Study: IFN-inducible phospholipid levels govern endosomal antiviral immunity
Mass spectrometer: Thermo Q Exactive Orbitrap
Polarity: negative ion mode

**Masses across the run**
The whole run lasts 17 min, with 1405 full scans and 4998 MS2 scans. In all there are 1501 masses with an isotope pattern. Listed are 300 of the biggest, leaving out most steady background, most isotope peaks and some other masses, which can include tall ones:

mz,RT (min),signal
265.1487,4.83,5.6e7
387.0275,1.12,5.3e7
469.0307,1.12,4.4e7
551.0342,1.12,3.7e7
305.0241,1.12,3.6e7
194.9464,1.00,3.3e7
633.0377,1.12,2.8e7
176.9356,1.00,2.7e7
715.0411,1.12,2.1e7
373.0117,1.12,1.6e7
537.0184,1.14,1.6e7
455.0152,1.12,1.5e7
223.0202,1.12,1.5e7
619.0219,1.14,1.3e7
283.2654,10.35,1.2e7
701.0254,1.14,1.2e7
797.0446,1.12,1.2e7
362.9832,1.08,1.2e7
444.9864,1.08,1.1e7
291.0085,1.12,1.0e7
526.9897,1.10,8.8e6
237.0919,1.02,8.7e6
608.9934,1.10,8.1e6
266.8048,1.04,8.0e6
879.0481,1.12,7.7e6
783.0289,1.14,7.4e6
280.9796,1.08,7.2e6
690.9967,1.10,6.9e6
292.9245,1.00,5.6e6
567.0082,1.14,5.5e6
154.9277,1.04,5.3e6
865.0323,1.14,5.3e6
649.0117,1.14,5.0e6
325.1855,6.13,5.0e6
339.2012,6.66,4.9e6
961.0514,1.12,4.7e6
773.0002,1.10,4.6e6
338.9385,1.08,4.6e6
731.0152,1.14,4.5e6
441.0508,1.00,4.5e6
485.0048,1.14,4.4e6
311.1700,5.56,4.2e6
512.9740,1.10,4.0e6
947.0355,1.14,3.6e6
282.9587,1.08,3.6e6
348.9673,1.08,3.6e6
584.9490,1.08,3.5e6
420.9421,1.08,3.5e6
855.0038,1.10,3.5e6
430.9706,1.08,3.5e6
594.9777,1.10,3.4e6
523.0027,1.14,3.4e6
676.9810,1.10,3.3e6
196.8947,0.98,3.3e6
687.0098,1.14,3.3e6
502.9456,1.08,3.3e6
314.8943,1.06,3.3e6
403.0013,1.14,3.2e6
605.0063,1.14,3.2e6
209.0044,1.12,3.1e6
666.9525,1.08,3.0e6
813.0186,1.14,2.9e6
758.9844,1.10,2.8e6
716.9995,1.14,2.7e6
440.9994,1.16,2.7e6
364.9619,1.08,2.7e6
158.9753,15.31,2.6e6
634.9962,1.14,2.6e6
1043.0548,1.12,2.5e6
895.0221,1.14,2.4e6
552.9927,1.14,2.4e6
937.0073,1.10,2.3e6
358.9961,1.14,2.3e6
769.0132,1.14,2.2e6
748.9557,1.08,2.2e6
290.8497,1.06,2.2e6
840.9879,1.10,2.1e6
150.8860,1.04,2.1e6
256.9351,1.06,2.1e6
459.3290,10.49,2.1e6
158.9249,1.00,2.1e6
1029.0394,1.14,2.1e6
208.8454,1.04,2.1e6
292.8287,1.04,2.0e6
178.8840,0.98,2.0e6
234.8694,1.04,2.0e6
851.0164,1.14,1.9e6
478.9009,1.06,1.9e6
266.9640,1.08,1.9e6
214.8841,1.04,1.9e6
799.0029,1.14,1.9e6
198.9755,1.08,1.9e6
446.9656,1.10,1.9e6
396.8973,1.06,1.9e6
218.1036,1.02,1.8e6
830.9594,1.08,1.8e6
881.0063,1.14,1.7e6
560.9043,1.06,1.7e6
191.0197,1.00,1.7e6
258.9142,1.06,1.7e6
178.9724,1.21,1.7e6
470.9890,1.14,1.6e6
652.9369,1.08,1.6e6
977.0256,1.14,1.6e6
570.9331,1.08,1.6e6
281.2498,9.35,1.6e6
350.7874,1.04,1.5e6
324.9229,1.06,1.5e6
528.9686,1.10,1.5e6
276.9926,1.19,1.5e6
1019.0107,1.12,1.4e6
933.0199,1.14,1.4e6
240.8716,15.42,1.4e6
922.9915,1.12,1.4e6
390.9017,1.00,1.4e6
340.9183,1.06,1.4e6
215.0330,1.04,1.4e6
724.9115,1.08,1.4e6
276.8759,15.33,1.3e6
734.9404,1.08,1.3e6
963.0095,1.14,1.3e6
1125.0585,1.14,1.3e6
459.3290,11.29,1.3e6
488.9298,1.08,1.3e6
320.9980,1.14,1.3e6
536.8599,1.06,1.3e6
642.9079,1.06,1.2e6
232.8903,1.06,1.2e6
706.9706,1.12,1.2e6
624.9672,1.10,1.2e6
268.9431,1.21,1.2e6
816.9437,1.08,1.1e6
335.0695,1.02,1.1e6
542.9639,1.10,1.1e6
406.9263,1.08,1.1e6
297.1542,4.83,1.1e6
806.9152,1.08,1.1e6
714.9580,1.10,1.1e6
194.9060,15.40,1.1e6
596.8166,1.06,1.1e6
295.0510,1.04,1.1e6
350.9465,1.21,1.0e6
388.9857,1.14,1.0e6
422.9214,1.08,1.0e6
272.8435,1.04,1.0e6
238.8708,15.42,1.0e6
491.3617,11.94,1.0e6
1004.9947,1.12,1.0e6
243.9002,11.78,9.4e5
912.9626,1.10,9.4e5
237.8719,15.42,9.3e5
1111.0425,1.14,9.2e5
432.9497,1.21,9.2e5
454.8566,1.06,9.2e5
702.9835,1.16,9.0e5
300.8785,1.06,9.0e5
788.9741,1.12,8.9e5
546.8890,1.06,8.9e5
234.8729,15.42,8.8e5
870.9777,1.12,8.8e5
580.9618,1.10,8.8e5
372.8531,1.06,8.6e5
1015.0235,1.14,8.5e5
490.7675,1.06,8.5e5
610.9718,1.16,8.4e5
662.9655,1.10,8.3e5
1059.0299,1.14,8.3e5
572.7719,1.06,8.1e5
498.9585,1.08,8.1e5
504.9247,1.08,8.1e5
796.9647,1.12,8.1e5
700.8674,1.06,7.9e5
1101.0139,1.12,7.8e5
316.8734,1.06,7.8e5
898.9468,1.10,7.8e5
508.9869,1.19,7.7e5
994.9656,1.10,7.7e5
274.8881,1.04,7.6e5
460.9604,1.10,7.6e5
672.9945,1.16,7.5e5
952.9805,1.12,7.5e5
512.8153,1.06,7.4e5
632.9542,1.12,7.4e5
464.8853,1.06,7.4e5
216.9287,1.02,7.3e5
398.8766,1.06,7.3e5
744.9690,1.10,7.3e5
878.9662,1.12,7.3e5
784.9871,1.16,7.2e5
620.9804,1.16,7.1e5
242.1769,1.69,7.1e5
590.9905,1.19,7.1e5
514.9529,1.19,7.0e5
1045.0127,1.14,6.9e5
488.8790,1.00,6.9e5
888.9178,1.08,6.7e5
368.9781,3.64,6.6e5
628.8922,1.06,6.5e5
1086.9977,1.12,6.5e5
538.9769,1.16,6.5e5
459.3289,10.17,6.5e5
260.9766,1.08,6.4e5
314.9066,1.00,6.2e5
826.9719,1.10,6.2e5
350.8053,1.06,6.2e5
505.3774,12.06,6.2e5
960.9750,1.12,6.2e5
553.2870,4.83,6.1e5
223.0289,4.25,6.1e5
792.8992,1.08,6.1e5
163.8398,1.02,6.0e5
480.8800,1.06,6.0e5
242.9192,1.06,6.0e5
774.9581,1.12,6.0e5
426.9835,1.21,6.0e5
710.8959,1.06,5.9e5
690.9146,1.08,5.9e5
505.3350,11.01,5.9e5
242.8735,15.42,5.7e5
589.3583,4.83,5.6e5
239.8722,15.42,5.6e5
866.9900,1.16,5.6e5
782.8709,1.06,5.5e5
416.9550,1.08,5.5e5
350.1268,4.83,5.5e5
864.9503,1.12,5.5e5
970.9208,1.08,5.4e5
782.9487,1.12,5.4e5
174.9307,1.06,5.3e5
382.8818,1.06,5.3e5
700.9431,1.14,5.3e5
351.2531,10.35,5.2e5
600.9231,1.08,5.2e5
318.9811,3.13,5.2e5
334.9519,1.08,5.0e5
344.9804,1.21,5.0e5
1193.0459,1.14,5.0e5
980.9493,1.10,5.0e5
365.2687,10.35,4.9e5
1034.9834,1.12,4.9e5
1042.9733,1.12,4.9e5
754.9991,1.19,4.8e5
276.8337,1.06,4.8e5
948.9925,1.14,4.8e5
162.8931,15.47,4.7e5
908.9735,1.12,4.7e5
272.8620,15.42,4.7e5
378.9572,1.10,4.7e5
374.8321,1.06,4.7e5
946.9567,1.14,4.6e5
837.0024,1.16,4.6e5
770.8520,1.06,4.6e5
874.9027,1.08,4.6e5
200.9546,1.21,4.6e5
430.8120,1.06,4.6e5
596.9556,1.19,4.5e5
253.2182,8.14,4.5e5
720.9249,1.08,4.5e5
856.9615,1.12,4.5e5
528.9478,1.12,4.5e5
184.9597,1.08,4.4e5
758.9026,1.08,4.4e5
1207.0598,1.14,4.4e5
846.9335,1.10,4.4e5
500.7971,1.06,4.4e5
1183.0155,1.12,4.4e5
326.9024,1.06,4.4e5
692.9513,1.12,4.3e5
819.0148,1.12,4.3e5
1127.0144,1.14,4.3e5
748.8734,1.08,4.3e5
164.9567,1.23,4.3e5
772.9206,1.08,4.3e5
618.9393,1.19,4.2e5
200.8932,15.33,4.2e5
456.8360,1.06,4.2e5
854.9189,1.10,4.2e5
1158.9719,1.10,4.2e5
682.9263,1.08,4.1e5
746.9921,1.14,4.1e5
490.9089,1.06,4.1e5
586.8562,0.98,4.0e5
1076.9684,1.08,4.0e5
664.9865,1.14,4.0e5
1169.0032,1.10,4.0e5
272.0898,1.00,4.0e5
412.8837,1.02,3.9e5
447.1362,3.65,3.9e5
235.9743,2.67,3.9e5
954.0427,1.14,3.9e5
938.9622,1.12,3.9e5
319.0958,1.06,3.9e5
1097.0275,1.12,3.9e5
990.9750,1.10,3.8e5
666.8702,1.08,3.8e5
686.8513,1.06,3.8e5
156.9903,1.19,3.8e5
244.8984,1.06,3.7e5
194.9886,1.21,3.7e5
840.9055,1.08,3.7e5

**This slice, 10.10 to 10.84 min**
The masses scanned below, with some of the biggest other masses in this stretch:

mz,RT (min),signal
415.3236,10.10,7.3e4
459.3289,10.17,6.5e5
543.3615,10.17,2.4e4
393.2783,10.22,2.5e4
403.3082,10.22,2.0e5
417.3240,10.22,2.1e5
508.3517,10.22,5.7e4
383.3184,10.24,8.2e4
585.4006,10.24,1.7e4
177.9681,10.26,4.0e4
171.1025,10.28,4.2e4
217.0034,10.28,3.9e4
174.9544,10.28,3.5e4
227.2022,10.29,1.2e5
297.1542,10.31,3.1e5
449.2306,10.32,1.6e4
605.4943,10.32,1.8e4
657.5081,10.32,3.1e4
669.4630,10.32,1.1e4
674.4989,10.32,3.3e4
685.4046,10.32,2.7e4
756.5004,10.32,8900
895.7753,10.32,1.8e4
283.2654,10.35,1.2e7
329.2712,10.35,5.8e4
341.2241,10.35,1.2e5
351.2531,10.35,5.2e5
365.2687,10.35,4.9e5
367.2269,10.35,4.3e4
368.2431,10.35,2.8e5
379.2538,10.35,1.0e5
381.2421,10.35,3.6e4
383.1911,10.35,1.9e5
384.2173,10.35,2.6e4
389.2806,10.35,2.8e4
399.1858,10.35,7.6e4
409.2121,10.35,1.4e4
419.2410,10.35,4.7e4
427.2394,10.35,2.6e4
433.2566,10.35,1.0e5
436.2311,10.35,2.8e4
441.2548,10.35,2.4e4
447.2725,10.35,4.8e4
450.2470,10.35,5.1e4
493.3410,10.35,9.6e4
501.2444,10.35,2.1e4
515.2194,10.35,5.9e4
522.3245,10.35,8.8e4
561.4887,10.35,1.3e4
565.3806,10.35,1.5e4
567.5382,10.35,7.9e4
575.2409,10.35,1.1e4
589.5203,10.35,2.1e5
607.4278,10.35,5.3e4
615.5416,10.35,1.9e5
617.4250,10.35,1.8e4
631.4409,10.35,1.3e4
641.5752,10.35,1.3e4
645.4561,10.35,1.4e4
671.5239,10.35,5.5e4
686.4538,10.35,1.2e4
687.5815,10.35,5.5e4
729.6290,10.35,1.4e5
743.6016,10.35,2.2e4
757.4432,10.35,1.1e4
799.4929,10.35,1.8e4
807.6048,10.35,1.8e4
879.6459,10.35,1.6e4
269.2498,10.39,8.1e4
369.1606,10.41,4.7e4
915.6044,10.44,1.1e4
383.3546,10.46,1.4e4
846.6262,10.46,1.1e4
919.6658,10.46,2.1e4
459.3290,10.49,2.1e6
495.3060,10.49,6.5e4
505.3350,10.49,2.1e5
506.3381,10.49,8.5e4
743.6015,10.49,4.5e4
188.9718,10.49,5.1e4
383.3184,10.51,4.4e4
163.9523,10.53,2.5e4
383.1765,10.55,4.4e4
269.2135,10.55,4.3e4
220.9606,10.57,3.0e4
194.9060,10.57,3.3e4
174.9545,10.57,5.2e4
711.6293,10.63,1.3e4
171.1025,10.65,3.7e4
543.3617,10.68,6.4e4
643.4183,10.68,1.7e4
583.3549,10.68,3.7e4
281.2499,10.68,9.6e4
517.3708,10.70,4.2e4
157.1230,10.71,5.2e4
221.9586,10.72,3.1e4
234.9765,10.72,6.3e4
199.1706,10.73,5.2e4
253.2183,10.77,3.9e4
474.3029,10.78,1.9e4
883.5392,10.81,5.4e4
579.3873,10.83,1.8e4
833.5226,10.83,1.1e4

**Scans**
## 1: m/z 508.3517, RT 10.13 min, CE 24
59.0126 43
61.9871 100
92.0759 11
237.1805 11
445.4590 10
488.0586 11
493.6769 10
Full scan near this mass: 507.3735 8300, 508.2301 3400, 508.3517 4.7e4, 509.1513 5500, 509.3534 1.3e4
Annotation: Candidate ion formulas, none certain: C29H51NO4P-, score 0.65. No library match.

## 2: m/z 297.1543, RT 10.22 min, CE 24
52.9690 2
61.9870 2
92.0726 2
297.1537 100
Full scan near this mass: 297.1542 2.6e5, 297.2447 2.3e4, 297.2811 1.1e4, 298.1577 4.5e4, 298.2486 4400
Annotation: Composition C16H25O3S-; not identified further. This scan alone may not settle the call.

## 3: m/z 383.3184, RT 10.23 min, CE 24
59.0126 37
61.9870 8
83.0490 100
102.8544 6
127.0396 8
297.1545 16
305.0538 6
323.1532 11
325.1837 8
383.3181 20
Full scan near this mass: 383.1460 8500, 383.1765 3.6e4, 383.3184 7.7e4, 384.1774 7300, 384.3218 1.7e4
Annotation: Tentative composition C23H43O4-.
Peaks: 59.0126 C2H3O2-; 83.0490 C5H7O-; 127.0396 C6H7O3-; 383.3181 C23H43O4- (precursor)
Ranked candidates for C23H44O4 [M-H]-: 6-heptadecan-9-yloxy-6-oxohexanoic acid, CCCCCCCCC(CCCCCCCC)OC(=O)CCCCC(=O)O 0.07; 6-heptadecoxy-6-oxohexanoic acid, CCCCCCCCCCCCCCCCCOC(=O)CCCCC(=O)O 0.03; not listed 0.90

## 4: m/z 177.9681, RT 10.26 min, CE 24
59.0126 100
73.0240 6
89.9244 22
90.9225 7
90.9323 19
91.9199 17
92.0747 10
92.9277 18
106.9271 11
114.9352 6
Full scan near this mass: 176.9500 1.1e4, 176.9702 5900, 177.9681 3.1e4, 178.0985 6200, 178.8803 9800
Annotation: Reads as inorganic or metal-containing ion.

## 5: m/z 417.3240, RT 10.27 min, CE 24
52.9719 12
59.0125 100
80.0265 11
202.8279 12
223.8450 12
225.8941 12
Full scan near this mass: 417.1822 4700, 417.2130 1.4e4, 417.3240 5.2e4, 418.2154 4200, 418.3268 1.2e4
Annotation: Candidate ion formulas, none certain: C23H45O6-, score 0.22. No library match.

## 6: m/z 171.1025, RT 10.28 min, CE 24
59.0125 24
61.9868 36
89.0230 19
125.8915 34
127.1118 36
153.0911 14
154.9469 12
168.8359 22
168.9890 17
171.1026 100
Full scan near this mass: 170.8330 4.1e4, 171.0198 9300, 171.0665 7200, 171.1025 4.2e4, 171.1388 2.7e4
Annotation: Tentative composition C9H15O3-. The call may need more than this one scan. The spectrum may be mixed.

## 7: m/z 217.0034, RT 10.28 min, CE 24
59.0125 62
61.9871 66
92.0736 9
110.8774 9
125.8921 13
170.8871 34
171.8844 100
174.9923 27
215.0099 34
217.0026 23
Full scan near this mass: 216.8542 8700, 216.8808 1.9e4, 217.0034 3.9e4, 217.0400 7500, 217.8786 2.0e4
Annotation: Formula: undetermined. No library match. The spectrum may be mixed.

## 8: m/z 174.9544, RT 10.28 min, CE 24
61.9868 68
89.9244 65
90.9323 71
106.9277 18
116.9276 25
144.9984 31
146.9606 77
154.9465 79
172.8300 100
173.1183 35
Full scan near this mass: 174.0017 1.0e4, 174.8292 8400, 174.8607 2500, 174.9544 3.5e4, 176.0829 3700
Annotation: Reads as inorganic or metal-containing ion.

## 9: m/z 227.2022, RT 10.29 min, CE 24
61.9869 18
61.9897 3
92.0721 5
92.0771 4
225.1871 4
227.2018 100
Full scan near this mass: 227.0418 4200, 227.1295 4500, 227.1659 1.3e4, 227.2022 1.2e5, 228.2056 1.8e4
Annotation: Tentative composition C14H27O2-. This scan alone may not settle the call.

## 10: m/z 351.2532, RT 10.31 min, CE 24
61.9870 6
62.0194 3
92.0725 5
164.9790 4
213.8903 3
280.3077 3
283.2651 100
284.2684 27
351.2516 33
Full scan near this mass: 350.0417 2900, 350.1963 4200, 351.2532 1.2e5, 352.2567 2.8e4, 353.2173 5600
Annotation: Tentative composition C21H35O4-.

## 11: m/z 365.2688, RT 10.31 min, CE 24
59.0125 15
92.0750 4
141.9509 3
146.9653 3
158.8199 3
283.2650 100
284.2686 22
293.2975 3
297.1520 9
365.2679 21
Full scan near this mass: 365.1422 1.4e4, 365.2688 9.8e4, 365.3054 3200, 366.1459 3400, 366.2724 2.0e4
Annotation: Candidate ion formulas, none certain: C22H37O4-, score 0.38. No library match.

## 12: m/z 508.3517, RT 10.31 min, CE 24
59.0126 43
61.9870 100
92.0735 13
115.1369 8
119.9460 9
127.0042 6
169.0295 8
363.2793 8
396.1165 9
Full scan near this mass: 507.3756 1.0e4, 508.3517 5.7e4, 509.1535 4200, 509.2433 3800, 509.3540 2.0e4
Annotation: Candidate ion formulas, none certain: C29H51NO4P-, score 0.63; C25H50NO9-, score 0.23. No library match.

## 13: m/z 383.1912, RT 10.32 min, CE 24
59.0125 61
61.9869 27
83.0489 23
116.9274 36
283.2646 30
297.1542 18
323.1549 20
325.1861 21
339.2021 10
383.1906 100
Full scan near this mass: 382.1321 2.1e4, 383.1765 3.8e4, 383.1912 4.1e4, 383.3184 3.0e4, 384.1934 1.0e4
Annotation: Formula: undetermined. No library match. The spectrum may be mixed.

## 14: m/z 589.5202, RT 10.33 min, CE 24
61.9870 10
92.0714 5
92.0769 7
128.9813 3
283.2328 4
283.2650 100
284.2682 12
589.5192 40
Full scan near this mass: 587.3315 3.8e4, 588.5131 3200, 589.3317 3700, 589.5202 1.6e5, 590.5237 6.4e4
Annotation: Composition C36H70NaO4-; not identified further. This ion alone may not settle the call.
Peaks: 283.2650 C18H35O2-; 589.5192 C36H70NaO4- (precursor)

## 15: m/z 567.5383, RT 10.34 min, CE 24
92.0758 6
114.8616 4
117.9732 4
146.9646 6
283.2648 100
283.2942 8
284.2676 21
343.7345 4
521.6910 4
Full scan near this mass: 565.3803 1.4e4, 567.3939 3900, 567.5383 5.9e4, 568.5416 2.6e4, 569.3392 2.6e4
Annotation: Composition C36H71O4-; not identified further. This scan alone may not settle the call.
Peaks: 283.2648 C18H35O2-

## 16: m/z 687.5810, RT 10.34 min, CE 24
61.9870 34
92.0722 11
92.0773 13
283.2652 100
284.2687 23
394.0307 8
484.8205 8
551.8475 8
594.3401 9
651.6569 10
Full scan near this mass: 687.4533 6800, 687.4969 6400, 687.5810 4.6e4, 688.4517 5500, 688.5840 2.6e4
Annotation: Formula: undetermined. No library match.

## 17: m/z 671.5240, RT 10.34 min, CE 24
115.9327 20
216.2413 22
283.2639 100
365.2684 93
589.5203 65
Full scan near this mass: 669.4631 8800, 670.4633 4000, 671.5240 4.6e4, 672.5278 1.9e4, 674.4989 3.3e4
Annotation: Candidate ion formulas, none certain: C42H71O6-, score 0.41. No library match.

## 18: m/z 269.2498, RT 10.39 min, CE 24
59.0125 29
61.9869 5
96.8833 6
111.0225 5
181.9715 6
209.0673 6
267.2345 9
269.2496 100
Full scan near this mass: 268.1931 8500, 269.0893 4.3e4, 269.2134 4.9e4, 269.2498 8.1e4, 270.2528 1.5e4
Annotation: Composition C17H33O2-; not identified further. The spectrum may be mixed.

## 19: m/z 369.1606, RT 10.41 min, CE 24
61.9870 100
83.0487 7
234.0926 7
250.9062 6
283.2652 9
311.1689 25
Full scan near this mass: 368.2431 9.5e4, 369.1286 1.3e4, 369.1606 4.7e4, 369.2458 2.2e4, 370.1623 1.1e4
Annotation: Candidate ion formulas, none certain: C16H25N4O4S-, score 0.10. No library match.

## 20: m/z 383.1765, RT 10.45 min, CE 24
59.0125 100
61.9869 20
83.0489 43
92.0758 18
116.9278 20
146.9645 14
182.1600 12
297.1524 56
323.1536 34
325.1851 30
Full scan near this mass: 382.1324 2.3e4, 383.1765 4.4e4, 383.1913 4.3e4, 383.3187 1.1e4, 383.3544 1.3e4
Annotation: Neutral losses: C2H4O2 to 323.1536. Formula: undetermined. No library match. The spectrum may be mixed.

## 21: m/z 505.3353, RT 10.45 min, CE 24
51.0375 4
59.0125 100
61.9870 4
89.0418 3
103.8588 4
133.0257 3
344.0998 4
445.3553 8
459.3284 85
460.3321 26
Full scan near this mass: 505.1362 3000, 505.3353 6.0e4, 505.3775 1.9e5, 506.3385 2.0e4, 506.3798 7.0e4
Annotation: Neutral losses: CH2O2 to 459.3284. Formula: undetermined. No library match. The spectrum may be mixed.

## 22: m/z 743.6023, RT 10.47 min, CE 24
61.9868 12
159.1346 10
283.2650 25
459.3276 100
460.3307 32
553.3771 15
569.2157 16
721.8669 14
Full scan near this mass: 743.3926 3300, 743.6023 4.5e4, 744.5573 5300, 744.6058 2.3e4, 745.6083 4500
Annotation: Candidate ion formulas, none certain: C43H84O7P-, score 0.20. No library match.

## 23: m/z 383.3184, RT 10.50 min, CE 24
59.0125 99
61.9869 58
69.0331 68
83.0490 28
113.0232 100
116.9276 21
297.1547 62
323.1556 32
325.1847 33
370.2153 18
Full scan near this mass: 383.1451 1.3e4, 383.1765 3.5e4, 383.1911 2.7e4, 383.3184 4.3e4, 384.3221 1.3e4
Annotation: Tentative composition C23H43O4-. The spectrum may be mixed.

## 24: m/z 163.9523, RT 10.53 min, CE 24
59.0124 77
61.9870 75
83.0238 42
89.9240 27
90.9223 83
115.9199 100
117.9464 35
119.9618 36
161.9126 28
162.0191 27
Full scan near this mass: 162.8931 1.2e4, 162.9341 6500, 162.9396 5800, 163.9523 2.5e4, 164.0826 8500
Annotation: Reads as inorganic or metal-containing ion.

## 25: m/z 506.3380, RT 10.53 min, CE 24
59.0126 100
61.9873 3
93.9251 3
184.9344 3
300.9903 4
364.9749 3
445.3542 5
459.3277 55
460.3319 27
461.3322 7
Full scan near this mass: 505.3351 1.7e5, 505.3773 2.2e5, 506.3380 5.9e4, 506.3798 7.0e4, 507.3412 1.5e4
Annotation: Candidate ion formulas, none certain: C31H44N3O3-, score 0.39. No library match. The spectrum may be mixed.

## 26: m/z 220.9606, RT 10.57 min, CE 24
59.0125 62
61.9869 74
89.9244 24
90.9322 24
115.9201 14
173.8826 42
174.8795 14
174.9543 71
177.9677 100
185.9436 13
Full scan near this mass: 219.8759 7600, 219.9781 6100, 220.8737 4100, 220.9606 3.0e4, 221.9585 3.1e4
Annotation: Reads as inorganic or metal-containing ion.

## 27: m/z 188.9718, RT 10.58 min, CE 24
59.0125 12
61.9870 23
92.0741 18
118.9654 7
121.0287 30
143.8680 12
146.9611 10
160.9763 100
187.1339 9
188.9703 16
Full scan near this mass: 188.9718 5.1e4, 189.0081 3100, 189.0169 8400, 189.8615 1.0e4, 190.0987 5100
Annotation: Neutral losses: CO to 160.9763, C2H2O to 146.9611. Formula: undetermined. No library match.

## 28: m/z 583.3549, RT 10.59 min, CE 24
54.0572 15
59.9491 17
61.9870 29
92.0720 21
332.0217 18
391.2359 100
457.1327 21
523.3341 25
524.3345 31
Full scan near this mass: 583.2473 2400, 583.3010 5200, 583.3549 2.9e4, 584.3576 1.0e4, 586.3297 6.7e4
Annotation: Neutral losses: C2H4O2 to 523.3341. Formula: undetermined. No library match.

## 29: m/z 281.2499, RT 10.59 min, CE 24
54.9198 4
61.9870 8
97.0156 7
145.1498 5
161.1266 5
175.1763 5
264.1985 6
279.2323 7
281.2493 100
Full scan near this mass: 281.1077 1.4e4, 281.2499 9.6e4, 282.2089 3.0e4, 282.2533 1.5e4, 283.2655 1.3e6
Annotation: Tentative composition C18H33O2-. This scan alone may not settle the call.

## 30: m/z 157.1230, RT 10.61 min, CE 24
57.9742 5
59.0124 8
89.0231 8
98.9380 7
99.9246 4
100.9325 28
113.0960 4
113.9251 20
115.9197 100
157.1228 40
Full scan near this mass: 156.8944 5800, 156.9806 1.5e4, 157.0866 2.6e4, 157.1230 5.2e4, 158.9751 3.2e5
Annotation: Tentative composition C9H17O2-. Some main peaks are unassigned, so the spectrum may be mixed. The spectrum may be mixed.

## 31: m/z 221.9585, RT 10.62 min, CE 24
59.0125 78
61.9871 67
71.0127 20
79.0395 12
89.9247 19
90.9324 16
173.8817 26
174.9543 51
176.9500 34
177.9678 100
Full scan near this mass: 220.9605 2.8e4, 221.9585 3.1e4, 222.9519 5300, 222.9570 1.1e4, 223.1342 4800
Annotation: Reads as inorganic or metal-containing ion.

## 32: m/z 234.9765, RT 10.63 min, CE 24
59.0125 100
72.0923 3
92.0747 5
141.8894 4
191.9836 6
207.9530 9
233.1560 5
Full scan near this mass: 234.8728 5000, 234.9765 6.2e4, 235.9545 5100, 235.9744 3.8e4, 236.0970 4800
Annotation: Candidate ion formulas, none certain: C6H4ClN2O6-, score 0.58; C4H9ClO7P-, score 0.11. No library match.

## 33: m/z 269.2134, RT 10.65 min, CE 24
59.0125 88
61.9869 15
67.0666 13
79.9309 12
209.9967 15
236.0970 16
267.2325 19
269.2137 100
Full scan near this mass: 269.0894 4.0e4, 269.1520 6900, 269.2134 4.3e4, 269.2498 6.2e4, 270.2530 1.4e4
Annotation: Candidate ion formulas, none certain: C16H29O3-, score 0.20. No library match. The spectrum may be mixed.

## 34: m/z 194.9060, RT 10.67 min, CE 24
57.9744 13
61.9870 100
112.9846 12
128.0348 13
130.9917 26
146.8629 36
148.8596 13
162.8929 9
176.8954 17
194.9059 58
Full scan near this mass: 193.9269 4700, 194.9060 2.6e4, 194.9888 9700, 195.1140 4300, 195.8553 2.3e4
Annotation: Reads as inorganic or metal-containing ion.

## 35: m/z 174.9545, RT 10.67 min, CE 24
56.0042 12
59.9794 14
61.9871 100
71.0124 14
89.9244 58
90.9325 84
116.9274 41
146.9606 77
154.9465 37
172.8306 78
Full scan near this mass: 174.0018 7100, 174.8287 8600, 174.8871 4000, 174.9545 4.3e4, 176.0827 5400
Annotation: Reads as inorganic or metal-containing ion.

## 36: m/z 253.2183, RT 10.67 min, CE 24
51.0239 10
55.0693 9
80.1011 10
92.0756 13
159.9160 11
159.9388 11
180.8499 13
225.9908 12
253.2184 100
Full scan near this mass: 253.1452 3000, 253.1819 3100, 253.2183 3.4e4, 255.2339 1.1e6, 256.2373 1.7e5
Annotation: Tentative composition C16H29O2-. May be an in-source fragment.

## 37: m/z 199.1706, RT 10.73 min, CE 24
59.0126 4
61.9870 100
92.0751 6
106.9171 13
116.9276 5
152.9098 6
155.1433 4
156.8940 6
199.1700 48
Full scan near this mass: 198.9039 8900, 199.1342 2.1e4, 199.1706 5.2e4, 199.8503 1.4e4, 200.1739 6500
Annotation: Reads as inorganic or metal-containing ion. The spectrum may be mixed.

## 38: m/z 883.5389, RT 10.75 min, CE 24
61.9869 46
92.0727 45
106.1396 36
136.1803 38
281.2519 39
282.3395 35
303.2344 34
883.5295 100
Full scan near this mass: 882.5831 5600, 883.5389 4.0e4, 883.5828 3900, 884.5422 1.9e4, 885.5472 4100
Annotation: Tentative composition C47H80O13P-. This scan alone may not settle the call. Some main peaks are unassigned, so the spectrum may be mixed.

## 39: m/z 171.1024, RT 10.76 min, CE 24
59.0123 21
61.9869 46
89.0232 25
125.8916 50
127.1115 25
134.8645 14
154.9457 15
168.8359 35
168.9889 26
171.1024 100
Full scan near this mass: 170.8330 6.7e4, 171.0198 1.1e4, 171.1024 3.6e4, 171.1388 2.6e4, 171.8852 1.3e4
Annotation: Tentative composition C9H15O3-. The call may need more than this one scan. The spectrum may be mixed.

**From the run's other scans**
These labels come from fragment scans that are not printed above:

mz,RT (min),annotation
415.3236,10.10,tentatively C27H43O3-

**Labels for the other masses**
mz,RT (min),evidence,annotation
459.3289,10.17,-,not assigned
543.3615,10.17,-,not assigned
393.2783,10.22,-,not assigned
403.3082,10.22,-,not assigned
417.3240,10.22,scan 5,not assigned
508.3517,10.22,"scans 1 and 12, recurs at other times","not assigned (perhaps background, or a peak's tail)"
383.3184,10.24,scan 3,tentatively C23H43O4-
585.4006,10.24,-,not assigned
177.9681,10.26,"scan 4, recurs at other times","probably an inorganic or metal-containing ion (perhaps background, or a peak's tail)"
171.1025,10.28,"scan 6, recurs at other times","tentatively C9H15O3- (the spectrum may be mixed) (perhaps background, or a peak's tail)"
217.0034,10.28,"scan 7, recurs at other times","not assigned (perhaps background, or a peak's tail)"
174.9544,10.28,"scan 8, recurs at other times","probably an inorganic or metal-containing ion (perhaps background, or a peak's tail)"
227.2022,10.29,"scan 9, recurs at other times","tentatively C14H27O2- (perhaps background, or a peak's tail)"
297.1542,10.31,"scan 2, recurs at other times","probably C16H25O3S- (perhaps background, or a peak's tail)"
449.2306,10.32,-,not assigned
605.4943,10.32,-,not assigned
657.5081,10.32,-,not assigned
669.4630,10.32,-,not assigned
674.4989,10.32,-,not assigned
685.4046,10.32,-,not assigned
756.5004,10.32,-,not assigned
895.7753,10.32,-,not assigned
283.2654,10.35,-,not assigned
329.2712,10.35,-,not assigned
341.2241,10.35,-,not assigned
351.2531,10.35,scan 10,tentatively C21H35O4-
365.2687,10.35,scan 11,not assigned
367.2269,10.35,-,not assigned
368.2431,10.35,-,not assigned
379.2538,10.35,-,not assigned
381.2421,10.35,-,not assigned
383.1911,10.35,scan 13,not assigned
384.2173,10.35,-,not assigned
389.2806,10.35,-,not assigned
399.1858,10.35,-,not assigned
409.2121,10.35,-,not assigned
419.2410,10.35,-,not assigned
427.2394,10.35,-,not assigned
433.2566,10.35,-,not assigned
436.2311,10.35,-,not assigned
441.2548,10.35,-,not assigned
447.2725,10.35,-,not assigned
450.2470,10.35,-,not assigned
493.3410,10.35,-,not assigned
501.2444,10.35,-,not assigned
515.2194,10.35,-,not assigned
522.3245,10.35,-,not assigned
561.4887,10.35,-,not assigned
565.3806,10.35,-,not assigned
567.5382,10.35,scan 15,probably C36H71O4-
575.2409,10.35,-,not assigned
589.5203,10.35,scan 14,probably C36H70NaO4-
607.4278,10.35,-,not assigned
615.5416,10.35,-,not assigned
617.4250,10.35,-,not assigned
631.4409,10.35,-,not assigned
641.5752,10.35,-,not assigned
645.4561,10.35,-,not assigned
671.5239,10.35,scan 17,not assigned
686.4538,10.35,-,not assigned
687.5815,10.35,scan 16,not assigned
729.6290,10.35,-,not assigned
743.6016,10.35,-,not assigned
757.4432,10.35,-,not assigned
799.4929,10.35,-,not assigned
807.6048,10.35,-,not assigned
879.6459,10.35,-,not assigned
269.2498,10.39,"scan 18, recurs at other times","probably C17H33O2- (the spectrum may be mixed) (perhaps background, or a peak's tail)"
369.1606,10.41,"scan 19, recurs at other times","not assigned (perhaps background, or a peak's tail)"
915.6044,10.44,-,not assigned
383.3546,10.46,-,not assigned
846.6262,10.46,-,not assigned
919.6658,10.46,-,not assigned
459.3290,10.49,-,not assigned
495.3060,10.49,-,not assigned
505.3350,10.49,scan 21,not assigned
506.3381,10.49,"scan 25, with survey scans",probably an isotope peak of 505.3350
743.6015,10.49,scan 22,not assigned
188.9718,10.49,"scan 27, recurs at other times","not assigned (perhaps background, or a peak's tail)"
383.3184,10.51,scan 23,tentatively C23H43O4- (the spectrum may be mixed)
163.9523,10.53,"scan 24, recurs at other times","probably an inorganic or metal-containing ion (perhaps background, or a peak's tail)"
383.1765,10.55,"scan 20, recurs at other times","not assigned (perhaps background, or a peak's tail)"
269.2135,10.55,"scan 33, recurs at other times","not assigned (perhaps background, or a peak's tail)"
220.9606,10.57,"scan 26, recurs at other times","probably an inorganic or metal-containing ion (perhaps background, or a peak's tail)"
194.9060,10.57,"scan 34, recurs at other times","probably an inorganic or metal-containing ion (perhaps background, or a peak's tail)"
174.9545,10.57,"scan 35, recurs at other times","probably an inorganic or metal-containing ion (perhaps background, or a peak's tail)"
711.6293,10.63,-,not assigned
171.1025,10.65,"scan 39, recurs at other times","tentatively C9H15O3- (the spectrum may be mixed) (perhaps background, or a peak's tail)"
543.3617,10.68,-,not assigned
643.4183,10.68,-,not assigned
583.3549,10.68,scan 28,not assigned
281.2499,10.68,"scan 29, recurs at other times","tentatively C18H33O2- (perhaps background, or a peak's tail)"
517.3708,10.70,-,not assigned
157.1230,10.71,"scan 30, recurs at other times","tentatively C9H17O2- (the spectrum may be mixed) (perhaps background, or a peak's tail)"
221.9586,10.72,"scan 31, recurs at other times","probably an inorganic or metal-containing ion (perhaps background, or a peak's tail)"
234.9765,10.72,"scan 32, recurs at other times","not assigned (perhaps background, or a peak's tail)"
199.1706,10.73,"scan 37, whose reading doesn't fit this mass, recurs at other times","not assigned (perhaps background, or a peak's tail)"
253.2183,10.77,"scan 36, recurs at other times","tentatively C16H29O2- (perhaps background, or a peak's tail)"
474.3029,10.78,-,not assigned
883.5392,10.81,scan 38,tentatively C47H80O13P- (the spectrum may be mixed)
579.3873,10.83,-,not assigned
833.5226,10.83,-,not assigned